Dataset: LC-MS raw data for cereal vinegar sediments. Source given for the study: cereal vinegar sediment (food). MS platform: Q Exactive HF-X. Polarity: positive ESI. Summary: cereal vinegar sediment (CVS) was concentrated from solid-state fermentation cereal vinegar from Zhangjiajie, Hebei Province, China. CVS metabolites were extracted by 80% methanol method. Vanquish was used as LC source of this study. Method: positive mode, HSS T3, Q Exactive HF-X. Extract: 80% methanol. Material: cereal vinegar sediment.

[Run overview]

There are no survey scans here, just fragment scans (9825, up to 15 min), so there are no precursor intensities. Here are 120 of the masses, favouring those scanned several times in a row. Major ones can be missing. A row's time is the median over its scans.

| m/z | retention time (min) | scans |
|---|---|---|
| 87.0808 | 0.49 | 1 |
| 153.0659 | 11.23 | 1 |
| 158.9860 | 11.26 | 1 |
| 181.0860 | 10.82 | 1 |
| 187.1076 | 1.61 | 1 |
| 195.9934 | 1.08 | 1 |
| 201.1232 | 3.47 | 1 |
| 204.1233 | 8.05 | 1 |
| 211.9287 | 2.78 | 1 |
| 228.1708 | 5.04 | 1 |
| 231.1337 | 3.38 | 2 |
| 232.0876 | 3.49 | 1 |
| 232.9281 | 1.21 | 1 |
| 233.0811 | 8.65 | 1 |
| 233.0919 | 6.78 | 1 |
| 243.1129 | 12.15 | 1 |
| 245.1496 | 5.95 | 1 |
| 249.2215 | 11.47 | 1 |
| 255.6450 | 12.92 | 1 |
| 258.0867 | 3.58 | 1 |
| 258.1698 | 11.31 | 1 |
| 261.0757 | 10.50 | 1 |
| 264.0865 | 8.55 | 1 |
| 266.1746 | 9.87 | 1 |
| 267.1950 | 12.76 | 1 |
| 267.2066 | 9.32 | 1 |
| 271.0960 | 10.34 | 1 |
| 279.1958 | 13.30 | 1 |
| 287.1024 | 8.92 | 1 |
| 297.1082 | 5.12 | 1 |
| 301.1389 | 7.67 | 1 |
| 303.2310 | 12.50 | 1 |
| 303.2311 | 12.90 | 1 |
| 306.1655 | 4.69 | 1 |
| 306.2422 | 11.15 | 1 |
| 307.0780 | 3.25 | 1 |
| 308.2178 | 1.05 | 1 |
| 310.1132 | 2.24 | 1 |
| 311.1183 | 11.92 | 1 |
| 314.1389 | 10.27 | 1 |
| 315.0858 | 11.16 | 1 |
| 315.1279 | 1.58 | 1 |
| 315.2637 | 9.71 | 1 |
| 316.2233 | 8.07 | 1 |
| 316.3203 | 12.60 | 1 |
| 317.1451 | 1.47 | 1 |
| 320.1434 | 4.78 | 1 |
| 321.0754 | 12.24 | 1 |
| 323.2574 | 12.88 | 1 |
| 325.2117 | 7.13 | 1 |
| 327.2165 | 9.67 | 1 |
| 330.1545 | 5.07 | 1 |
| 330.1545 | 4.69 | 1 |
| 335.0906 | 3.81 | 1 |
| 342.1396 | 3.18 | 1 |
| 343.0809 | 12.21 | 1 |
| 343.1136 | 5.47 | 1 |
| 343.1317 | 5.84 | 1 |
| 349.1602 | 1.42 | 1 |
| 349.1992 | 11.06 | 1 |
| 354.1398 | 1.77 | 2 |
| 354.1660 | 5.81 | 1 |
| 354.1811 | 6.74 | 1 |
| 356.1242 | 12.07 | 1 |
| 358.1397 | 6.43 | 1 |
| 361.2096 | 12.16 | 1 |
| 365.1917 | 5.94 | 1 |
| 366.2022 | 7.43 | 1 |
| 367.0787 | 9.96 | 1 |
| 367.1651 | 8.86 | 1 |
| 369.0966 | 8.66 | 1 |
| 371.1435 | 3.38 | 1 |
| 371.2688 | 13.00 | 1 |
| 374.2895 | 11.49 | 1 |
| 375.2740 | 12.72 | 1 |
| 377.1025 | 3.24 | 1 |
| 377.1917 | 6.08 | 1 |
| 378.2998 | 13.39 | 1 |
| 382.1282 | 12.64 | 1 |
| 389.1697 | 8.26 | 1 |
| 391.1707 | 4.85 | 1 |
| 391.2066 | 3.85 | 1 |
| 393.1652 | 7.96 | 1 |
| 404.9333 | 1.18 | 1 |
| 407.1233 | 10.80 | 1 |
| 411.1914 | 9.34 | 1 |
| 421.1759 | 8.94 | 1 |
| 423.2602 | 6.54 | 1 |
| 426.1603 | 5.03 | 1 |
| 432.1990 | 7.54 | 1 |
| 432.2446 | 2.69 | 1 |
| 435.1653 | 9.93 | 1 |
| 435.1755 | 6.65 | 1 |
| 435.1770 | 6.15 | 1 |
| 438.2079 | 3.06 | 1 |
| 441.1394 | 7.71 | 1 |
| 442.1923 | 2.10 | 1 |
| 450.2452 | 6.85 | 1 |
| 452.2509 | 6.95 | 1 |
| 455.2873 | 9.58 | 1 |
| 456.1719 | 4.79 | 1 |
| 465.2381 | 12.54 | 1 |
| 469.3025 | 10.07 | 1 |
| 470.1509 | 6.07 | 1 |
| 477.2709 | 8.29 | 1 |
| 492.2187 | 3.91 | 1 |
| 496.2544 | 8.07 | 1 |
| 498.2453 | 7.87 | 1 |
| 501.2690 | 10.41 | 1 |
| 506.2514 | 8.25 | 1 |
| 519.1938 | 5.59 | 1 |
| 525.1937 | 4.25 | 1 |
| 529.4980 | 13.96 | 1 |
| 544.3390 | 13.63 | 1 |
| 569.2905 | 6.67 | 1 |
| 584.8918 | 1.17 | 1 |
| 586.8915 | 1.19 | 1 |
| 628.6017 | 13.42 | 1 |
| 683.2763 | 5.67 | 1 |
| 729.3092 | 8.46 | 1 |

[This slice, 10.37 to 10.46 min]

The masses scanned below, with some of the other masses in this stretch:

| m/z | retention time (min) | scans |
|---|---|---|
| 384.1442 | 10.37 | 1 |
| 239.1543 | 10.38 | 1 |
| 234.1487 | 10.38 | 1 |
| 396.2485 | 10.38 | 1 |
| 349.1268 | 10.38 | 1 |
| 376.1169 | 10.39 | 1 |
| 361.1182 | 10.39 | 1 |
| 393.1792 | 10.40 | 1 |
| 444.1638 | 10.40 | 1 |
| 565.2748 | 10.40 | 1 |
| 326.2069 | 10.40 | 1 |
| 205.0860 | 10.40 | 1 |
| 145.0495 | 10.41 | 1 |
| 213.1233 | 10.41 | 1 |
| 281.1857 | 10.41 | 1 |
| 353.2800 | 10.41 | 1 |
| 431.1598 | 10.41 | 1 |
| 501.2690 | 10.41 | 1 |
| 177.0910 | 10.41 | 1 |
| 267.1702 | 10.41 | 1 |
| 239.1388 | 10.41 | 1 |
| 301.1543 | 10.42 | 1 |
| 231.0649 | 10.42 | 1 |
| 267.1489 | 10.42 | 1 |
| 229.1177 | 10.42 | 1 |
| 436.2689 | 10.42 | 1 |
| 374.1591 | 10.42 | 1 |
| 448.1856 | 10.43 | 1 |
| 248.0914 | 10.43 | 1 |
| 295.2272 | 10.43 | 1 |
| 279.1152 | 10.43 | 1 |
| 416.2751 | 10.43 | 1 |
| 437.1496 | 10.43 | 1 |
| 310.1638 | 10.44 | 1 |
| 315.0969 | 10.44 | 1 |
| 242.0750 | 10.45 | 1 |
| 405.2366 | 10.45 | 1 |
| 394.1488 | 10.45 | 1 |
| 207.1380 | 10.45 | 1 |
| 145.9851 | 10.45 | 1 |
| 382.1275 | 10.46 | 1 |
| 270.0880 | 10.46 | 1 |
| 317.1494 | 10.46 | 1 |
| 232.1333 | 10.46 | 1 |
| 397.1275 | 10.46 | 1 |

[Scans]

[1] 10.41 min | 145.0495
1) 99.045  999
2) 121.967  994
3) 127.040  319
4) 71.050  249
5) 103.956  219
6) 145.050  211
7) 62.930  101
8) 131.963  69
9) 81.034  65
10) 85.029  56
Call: Ion formula C6H9O4+; adduct and structure open. Estimated probability 0.99.
Assigned peaks:
  m/z 71.050 C4H7O+ (C2H2O3 lost)
  m/z 81.034 C5H5O+ (CH2O2 + H2O lost)
  m/z 85.029 C4H5O2+ (C2H4O2 lost)
  m/z 99.045 C5H7O2+ (CH2O2 lost)
  m/z 127.040 C6H7O3+ (H2O lost)
  m/z 145.050 C6H9O4+ (precursor)

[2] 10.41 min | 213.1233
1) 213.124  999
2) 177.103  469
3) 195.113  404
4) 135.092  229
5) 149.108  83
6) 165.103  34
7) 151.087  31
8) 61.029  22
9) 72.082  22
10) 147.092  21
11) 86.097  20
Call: C10H17N2O3+; most likely C10H16N2O3 as [M+H]+. No structure assigned. Estimated probability 0.99. Class: Diazines.
Assigned peaks:
  m/z 61.029 C2H5O2+ (C8H12N2O lost)
  m/z 72.082 C4H10N+ (C6H7NO3 lost)
  m/z 86.097 C5H12N+ (C5H5NO3 lost)
  m/z 135.092 C8H11N2+ (C2H6O3 lost)
  m/z 147.092 C9H11N2+
  m/z 149.108 C9H13N2+ (CH2O2 + H2O lost)
  m/z 151.087 C8H11N2O+ (C2H6O2 lost)
  m/z 165.103 C9H13N2O+ (CH4O2 lost)
  m/z 177.103 C10H13N2O+ (2 H2O lost)
  m/z 195.113 C10H15N2O2+ (H2O lost)
  m/z 213.124 C10H17N2O3+ (precursor)
Ranked candidates for C10H16N2O3 [M+H]+:
  Cc1cnc(C)c(CC(O)C(O)CO)n1 (in silico): 0.08
  4-(5,6-dimethylpyrazin-2-yl)butane-1,2,3-triol, Cc1ncc(CC(O)C(O)CO)nc1C: 0.07
  Cc1cnc(CC(O)C(O)CO)c(C)n1 (in silico): 0.04
  none of these: 0.81

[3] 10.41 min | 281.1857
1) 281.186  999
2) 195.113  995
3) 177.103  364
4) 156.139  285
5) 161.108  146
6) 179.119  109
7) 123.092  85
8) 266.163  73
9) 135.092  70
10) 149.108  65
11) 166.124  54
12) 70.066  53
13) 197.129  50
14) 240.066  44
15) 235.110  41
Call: Ion formula C15H25N2O3+; adduct and structure open. Estimated probability 0.96.
Assigned peaks:
  m/z 70.066 C4H8N+
  m/z 123.092 C7H11N2+ (C8H14O3 lost)
  m/z 135.092 C8H11N2+ (C7H14O3 lost)
  m/z 149.108 C9H13N2+ (C6H12O3 lost)
  m/z 156.139 C9H18NO+ (C6H7NO2 lost)
  m/z 161.108 C10H13N2+ (C5H12O3 lost)
  m/z 166.124 C10H16NO+ (C5H9NO2 lost)
  m/z 177.103 C10H13N2O+ (C5H12O2 lost)
  m/z 179.119 C10H15N2O+ (C5H10O2 lost)
  m/z 195.113 C10H15N2O2+ (C5H10O lost)
  m/z 197.129 C10H17N2O2+ (C5H8O lost)
  m/z 281.186 C15H25N2O3+ (precursor)

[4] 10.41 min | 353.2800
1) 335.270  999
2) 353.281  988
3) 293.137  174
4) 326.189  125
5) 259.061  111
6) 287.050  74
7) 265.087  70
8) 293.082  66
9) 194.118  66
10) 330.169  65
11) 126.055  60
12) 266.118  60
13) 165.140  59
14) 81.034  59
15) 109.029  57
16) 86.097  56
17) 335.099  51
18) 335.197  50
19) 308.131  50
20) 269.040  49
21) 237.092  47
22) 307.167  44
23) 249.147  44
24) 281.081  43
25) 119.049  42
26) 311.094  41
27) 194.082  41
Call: Best ion formula, uncertain: C20H37N2O3+. Estimated probability 0.56.
Assigned peaks:
  m/z 81.034 C5H5O+
  m/z 86.097 C5H12N+
  m/z 109.029 C6H5O2+
  m/z 119.049 C8H7O+
  m/z 126.055 C6H8NO2+
  m/z 165.140 C10H17N2+ (C10H20O3 lost)
  m/z 194.082 C10H12NO3+
  m/z 194.118 C11H16NO2+ (C9H21NO lost)
  m/z 335.270 C20H35N2O2+ (H2O lost)
  m/z 353.281 C20H37N2O3+ (precursor)

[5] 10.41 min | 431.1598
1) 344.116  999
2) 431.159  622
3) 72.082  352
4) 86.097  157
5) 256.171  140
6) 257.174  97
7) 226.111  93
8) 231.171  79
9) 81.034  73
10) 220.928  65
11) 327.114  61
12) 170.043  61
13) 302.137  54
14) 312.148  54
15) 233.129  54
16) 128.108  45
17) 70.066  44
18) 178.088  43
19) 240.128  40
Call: By mass alone: 86.097 C5H12N+, 81.034 C5H5O+, 72.082 C4H10N+. Commonly read as 86.097 (leucine or isoleucine immonium), though other structures fit. No confident formula. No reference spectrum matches.

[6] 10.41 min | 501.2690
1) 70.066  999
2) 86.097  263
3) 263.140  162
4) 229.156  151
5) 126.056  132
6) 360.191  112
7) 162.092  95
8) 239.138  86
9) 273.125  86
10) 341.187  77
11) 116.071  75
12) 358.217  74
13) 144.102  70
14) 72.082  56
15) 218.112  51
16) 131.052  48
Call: By mass alone: 144.102 C7H14NO2+, 126.056 C6H8NO2+, 116.071 C5H10NO2+, 86.097 C5H12N+, 72.082 C4H10N+, 70.066 C4H8N+. Commonly read as 86.097 (leucine or isoleucine immonium), 70.066 (proline immonium), though other structures fit. No confident formula. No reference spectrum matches.

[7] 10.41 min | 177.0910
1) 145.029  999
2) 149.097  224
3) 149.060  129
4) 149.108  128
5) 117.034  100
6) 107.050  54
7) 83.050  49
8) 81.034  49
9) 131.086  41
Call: Best ion formula, uncertain: C11H13O2+.

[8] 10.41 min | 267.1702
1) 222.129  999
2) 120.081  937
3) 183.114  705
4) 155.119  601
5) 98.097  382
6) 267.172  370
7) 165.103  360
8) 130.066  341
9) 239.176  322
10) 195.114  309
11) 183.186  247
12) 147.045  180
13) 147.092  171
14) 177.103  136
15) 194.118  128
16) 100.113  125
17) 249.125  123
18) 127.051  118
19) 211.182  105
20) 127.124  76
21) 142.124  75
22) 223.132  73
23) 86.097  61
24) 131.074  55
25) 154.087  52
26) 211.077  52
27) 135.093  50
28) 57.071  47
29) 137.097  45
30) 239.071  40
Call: Precursor loses CO to 239.176. By mass alone: 165.103 C9H13N2O+, 155.119 C8H15N2O+, 147.092 C9H11N2+, 142.124 C8H16NO+, 135.093 C8H11N2+, 127.051 C5H7N2O2+, 120.081 C8H10N+, 100.113 C6H14N+, 98.097 C6H12N+, 86.097 C5H12N+. Commonly read as 120.081 (phenylalanine immonium), though other structures fit. No confident formula. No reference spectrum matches.

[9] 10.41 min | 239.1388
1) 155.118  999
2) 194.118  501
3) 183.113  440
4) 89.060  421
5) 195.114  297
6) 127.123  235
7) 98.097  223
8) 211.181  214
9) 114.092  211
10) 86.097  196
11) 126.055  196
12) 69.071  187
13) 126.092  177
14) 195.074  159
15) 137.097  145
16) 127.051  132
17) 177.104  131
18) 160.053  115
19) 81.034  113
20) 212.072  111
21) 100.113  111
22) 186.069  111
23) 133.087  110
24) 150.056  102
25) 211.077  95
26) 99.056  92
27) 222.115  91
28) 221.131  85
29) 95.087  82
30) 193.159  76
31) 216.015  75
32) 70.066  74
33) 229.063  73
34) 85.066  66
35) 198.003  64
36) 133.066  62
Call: C12H19N2O3+; most likely C12H18N2O3 as [M+H]+. No structure assigned. Estimated probability 0.78.
Assigned peaks:
  m/z 69.071 C5H9+ (C7H10N2O3 lost)
  m/z 70.066 C4H8N+ (C8H11NO3 lost)
  m/z 81.034 C5H5O+ (C7H14N2O2 lost)
  m/z 85.066 C5H9O+ (C7H10N2O2 lost)
  m/z 86.097 C5H12N+ (C7H7NO3 lost)
  m/z 95.087 C7H11+ (C5H8N2O3 lost)
  m/z 98.097 C6H12N+ (C6H7NO3 lost)
  m/z 99.056 C4H7N2O+ (C8H12O2 lost)
  m/z 100.113 C6H14N+ (C6H5NO3 lost)
  m/z 114.092 C6H12NO+ (C6H7NO2 lost)
  m/z 126.055 C6H8NO2+ (C6H11NO lost)
  m/z 126.092 C7H12NO+ (C5H7NO2 lost)
  m/z 127.051 C5H7N2O2+ (C7H12O lost)
  m/z 127.123 C7H15N2+ (C5H4O3 lost)
  m/z 133.066 C9H9O+ (C3H10N2O2 lost)
  m/z 137.097 C9H13O+ (C3H6N2O2 lost)
  m/z 150.056 C8H8NO2+ (C4H11NO lost)
  m/z 155.118 C8H15N2O+ (C4H4O2 lost)
  m/z 160.053 C10H8O2+•
  m/z 177.104 C10H13N2O+ (C2H6O2 lost)
  m/z 183.113 C9H15N2O2+ (C3H4O lost)
  m/z 194.118 C11H16NO2+ (CH3NO lost)
  m/z 195.114 C10H15N2O2+ (C2H4O lost)

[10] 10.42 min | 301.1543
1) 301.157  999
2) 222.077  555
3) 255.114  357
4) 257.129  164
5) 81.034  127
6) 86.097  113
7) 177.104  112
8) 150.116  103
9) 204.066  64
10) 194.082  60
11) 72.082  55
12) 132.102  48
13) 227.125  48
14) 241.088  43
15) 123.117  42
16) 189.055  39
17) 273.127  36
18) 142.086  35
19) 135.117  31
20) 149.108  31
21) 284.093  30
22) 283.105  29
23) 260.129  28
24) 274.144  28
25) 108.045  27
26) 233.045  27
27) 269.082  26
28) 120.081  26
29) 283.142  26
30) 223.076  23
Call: Best ion formula, uncertain: C17H21N2O3+. This ion alone may not settle the call. Estimated probability 0.86.
Assigned peaks:
  m/z 72.082 C4H10N+
  m/z 81.034 C5H5O+
  m/z 86.097 C5H12N+
  m/z 108.045 C6H6NO+ (C11H15NO2 lost)
  m/z 120.081 C8H10N+ (C9H11NO3 lost)
  m/z 123.117 C9H15+ (C8H6N2O3 lost)
  m/z 132.102 C6H14NO2+ (C11H7NO lost)
  m/z 135.117 C10H15+ (C7H6N2O3 lost)
  m/z 142.086 C7H12NO2+ (C10H9NO lost)
  m/z 149.108 C9H13N2+ (C8H8O3 lost)
  m/z 150.116 C9H14N2+•
  m/z 177.104 C10H13N2O+ (C7H8O2 lost)
  m/z 189.055 C11H9O3+ (C6H12N2 lost)
  m/z 194.082 C10H12NO3+ (C7H9N lost)
  m/z 204.066 C11H10NO3+ (C6H11N lost)
  m/z 223.076 C15H11O2+
  m/z 241.088 C15H13O3+ (C2H8N2 lost)
  m/z 255.114 C15H15N2O2+ (C2H6O lost)
  m/z 257.129 C15H17N2O2+ (C2H4O lost)
  m/z 260.129 C15H18NO3+ (C2H3N lost)
  m/z 301.157 C17H21N2O3+ (precursor)

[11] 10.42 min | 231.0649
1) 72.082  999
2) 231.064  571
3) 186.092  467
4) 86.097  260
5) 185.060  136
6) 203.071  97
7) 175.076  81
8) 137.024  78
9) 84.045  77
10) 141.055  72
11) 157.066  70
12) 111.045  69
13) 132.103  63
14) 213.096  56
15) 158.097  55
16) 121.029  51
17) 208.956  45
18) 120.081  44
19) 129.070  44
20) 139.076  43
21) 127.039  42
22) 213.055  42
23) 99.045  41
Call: Precursor loses CH2O2 to 185.060. By mass alone: 141.055 C7H9O3+, 111.045 C6H7O2+, 86.097 C5H12N+, 84.045 C4H6NO+, 72.082 C4H10N+. Commonly read as 86.097 (leucine or isoleucine immonium), though other structures fit. No confident formula. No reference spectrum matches.

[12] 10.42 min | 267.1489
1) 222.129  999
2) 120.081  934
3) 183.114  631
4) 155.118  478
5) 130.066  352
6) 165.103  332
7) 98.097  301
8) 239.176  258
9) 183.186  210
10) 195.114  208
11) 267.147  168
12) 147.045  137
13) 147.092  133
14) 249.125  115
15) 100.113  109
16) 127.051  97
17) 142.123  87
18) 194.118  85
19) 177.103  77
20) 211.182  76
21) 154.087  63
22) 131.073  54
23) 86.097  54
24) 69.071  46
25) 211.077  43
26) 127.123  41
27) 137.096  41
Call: Precursor loses CH3NO to 222.129. By mass alone: 165.103 C9H13N2O+, 147.092 C9H11N2+, 142.123 C8H16NO+, 130.066 C9H8N+, 120.081 C8H10N+, 100.113 C6H14N+, 98.097 C6H12N+, 86.097 C5H12N+. Commonly read as 130.066 (indole methylene), 120.081 (phenylalanine immonium), though other structures fit. No confident formula. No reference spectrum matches.

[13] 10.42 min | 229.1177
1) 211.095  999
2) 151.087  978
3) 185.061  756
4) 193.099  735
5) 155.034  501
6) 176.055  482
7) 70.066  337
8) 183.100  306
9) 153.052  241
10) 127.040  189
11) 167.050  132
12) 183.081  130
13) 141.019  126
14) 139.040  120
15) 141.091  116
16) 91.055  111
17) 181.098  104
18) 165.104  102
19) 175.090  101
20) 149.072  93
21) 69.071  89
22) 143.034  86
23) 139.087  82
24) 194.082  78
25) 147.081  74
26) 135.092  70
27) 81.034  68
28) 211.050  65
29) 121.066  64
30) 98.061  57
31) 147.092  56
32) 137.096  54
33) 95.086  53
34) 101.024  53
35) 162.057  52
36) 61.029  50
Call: C10H17N2O4+; most likely C10H16N2O4 as [M+H]+. No structure assigned. A better scan would help confirm this. Estimated probability 0.82.
Assigned peaks:
  m/z 61.029 C2H5O2+ (C8H12N2O2 lost)
  m/z 69.071 C5H9+ (C5H8N2O4 lost)
  m/z 70.066 C4H8N+ (C6H9NO4 lost)
  m/z 81.034 C5H5O+ (C5H12N2O3 lost)
  m/z 91.055 C7H7+ (C3H10N2O4 lost)
  m/z 95.086 C7H11+ (C3H6N2O4 lost)
  m/z 98.061 C5H8NO+ (C5H9NO3 lost)
  m/z 101.024 C4H5O3+ (C6H12N2O lost)
  m/z 121.066 C8H9O+ (C2H8N2O3 lost)
  m/z 127.040 C6H7O3+ (C4H10N2O lost)
  m/z 135.092 C8H11N2+ (C2H6O4 lost)
  m/z 137.096 C9H13O+ (CH4N2O3 lost)
  m/z 139.040 C7H7O3+ (C3H10N2O lost)
  m/z 139.087 C7H11N2O+ (C3H6O3 lost)
  m/z 141.019 C6H5O4+ (C4H12N2 lost)
  m/z 141.091 C8H13O2+ (C2H4N2O2 lost)
  m/z 143.034 C6H7O4+ (C4H10N2 lost)
  m/z 147.092 C9H11N2+
  m/z 149.072 C8H9N2O+
  m/z 151.087 C8H11N2O+ (C2H6O3 lost)
  m/z 155.034 C7H7O4+ (C3H10N2 lost)
  m/z 181.098 C9H13N2O2+ (CH4O2 lost)
  m/z 193.099 C10H13N2O2+ (2 H2O lost)
  m/z 194.082 C10H12NO3+ (H2O + NH3 lost)

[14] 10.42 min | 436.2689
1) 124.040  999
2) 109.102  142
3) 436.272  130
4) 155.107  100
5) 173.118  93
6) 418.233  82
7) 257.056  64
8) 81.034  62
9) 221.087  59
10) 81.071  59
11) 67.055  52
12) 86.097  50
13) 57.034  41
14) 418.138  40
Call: Ranked ion formulas (unconfirmed): C24H38NO6+ 0.73. Under C24H38NO6+: assigned product ions: 173.118 C9H17O3+, 155.107 C9H15O2+, 109.102 C8H13+, 81.071 C6H9+, 81.034 C5H5O+, 67.055 C5H7+, 57.034 C3H5O+. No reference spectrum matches.

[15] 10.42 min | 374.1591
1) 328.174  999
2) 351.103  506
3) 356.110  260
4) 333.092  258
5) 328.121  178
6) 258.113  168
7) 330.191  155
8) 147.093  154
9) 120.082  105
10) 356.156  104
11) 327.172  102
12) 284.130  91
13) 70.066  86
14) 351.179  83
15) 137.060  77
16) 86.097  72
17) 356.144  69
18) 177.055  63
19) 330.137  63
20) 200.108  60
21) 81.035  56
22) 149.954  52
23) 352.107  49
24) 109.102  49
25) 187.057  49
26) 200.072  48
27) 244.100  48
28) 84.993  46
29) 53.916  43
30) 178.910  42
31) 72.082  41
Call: By mass alone: 147.093 C9H11N2+, 120.082 C8H10N+, 86.097 C5H12N+. No confident formula. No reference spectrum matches.

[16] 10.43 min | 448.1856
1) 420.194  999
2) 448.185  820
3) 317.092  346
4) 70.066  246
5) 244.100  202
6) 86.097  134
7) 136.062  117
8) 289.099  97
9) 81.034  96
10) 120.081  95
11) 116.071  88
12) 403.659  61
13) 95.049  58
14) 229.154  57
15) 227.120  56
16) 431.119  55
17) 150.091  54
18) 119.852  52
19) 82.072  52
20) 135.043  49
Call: Precursor loses CO to 420.194. By mass alone: 120.081 C8H10N+, 116.071 C5H10NO2+, 95.049 C6H7O+, 86.097 C5H12N+, 81.034 C5H5O+, 70.066 C4H8N+. Commonly read as 70.066 (proline immonium), though other structures fit. No confident formula. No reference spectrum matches.

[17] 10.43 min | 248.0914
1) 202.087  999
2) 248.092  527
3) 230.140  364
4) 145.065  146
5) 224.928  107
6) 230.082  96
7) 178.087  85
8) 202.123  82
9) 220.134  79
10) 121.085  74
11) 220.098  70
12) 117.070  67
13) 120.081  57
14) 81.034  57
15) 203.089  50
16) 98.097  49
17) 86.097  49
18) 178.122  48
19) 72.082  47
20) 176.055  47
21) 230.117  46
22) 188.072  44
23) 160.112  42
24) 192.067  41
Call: C13H14NO4+; most likely C13H13NO4 as [M+H]+. No structure assigned. Estimated probability 0.72.
Assigned peaks:
  m/z 81.034 C5H5O+ (C8H9NO3 lost)
  m/z 117.070 C9H9+ (C4H5NO4 lost)
  m/z 120.081 C8H10N+ (C5H4O4 lost)
  m/z 145.065 C10H9O+ (C3H5NO3 lost)
  m/z 160.112 C11H14N+ (C2O4 lost)
  m/z 178.087 C10H12NO2+ (C3H2O2 lost)
  m/z 188.072 C11H10NO2+ (C2H4O2 lost)
  m/z 192.067 C10H10NO3+ (C3H4O lost)
  m/z 202.087 C12H12NO2+ (CH2O2 lost)
  m/z 220.098 C12H14NO3+ (CO lost)
  m/z 230.082 C13H12NO3+ (H2O lost)
  m/z 248.092 C13H14NO4+ (precursor)

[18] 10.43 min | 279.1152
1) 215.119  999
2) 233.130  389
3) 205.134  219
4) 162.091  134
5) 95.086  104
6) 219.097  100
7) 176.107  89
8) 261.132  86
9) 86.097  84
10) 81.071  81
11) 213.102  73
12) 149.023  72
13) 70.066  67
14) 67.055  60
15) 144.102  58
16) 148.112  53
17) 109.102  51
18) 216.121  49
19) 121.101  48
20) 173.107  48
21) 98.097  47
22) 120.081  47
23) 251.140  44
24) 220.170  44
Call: By mass alone: 109.102 C8H13+, 95.086 C7H11+, 86.097 C5H12N+, 81.071 C6H9+, 70.066 C4H8N+, 67.055 C5H7+. Ranked ion formulas (unconfirmed): C14H19N2O2S+ 0.15. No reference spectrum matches.

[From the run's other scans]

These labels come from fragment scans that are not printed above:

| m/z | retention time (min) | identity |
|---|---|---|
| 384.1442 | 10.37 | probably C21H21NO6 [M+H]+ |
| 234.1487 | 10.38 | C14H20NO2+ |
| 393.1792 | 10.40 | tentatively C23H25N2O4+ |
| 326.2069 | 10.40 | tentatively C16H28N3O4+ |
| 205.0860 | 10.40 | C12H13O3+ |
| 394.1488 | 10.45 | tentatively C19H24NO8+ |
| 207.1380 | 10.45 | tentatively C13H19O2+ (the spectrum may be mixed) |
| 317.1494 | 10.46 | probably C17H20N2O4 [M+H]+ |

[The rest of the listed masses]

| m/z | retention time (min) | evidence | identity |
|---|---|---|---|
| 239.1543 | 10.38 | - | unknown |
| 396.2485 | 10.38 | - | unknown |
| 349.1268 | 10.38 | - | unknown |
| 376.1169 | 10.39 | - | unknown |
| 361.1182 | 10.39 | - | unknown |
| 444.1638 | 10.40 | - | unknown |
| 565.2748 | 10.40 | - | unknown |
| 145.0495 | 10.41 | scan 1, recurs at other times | C6H9O4+ (perhaps background, or a peak's tail) |
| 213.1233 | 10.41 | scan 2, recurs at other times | probably C10H16N2O3 [M+H]+ (perhaps background, or a peak's tail) |
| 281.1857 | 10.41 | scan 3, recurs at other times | C15H25N2O3+ (perhaps background, or a peak's tail) |
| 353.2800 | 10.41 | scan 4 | tentatively C20H37N2O3+ |
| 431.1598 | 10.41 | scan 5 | unknown |
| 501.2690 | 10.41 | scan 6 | unknown |
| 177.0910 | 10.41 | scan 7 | tentatively C11H13O2+ |
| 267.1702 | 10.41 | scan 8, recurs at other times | unknown (perhaps background, or a peak's tail) |
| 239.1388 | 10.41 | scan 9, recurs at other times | probably C12H18N2O3 [M+H]+ (perhaps background, or a peak's tail) |
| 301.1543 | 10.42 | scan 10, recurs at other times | tentatively C17H21N2O3+ (perhaps background, or a peak's tail) |
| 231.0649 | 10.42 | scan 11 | unknown |
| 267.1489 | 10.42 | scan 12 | unknown |
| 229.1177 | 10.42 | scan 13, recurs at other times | probably C10H16N2O4 [M+H]+ (perhaps background, or a peak's tail) |
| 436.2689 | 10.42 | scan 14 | unknown |
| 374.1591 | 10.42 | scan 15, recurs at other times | unknown (perhaps background, or a peak's tail) |
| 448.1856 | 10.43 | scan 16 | unknown |
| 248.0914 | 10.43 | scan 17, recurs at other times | probably C13H13NO4 [M+H]+ (perhaps background, or a peak's tail) |
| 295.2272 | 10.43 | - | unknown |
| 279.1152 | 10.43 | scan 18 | unknown |
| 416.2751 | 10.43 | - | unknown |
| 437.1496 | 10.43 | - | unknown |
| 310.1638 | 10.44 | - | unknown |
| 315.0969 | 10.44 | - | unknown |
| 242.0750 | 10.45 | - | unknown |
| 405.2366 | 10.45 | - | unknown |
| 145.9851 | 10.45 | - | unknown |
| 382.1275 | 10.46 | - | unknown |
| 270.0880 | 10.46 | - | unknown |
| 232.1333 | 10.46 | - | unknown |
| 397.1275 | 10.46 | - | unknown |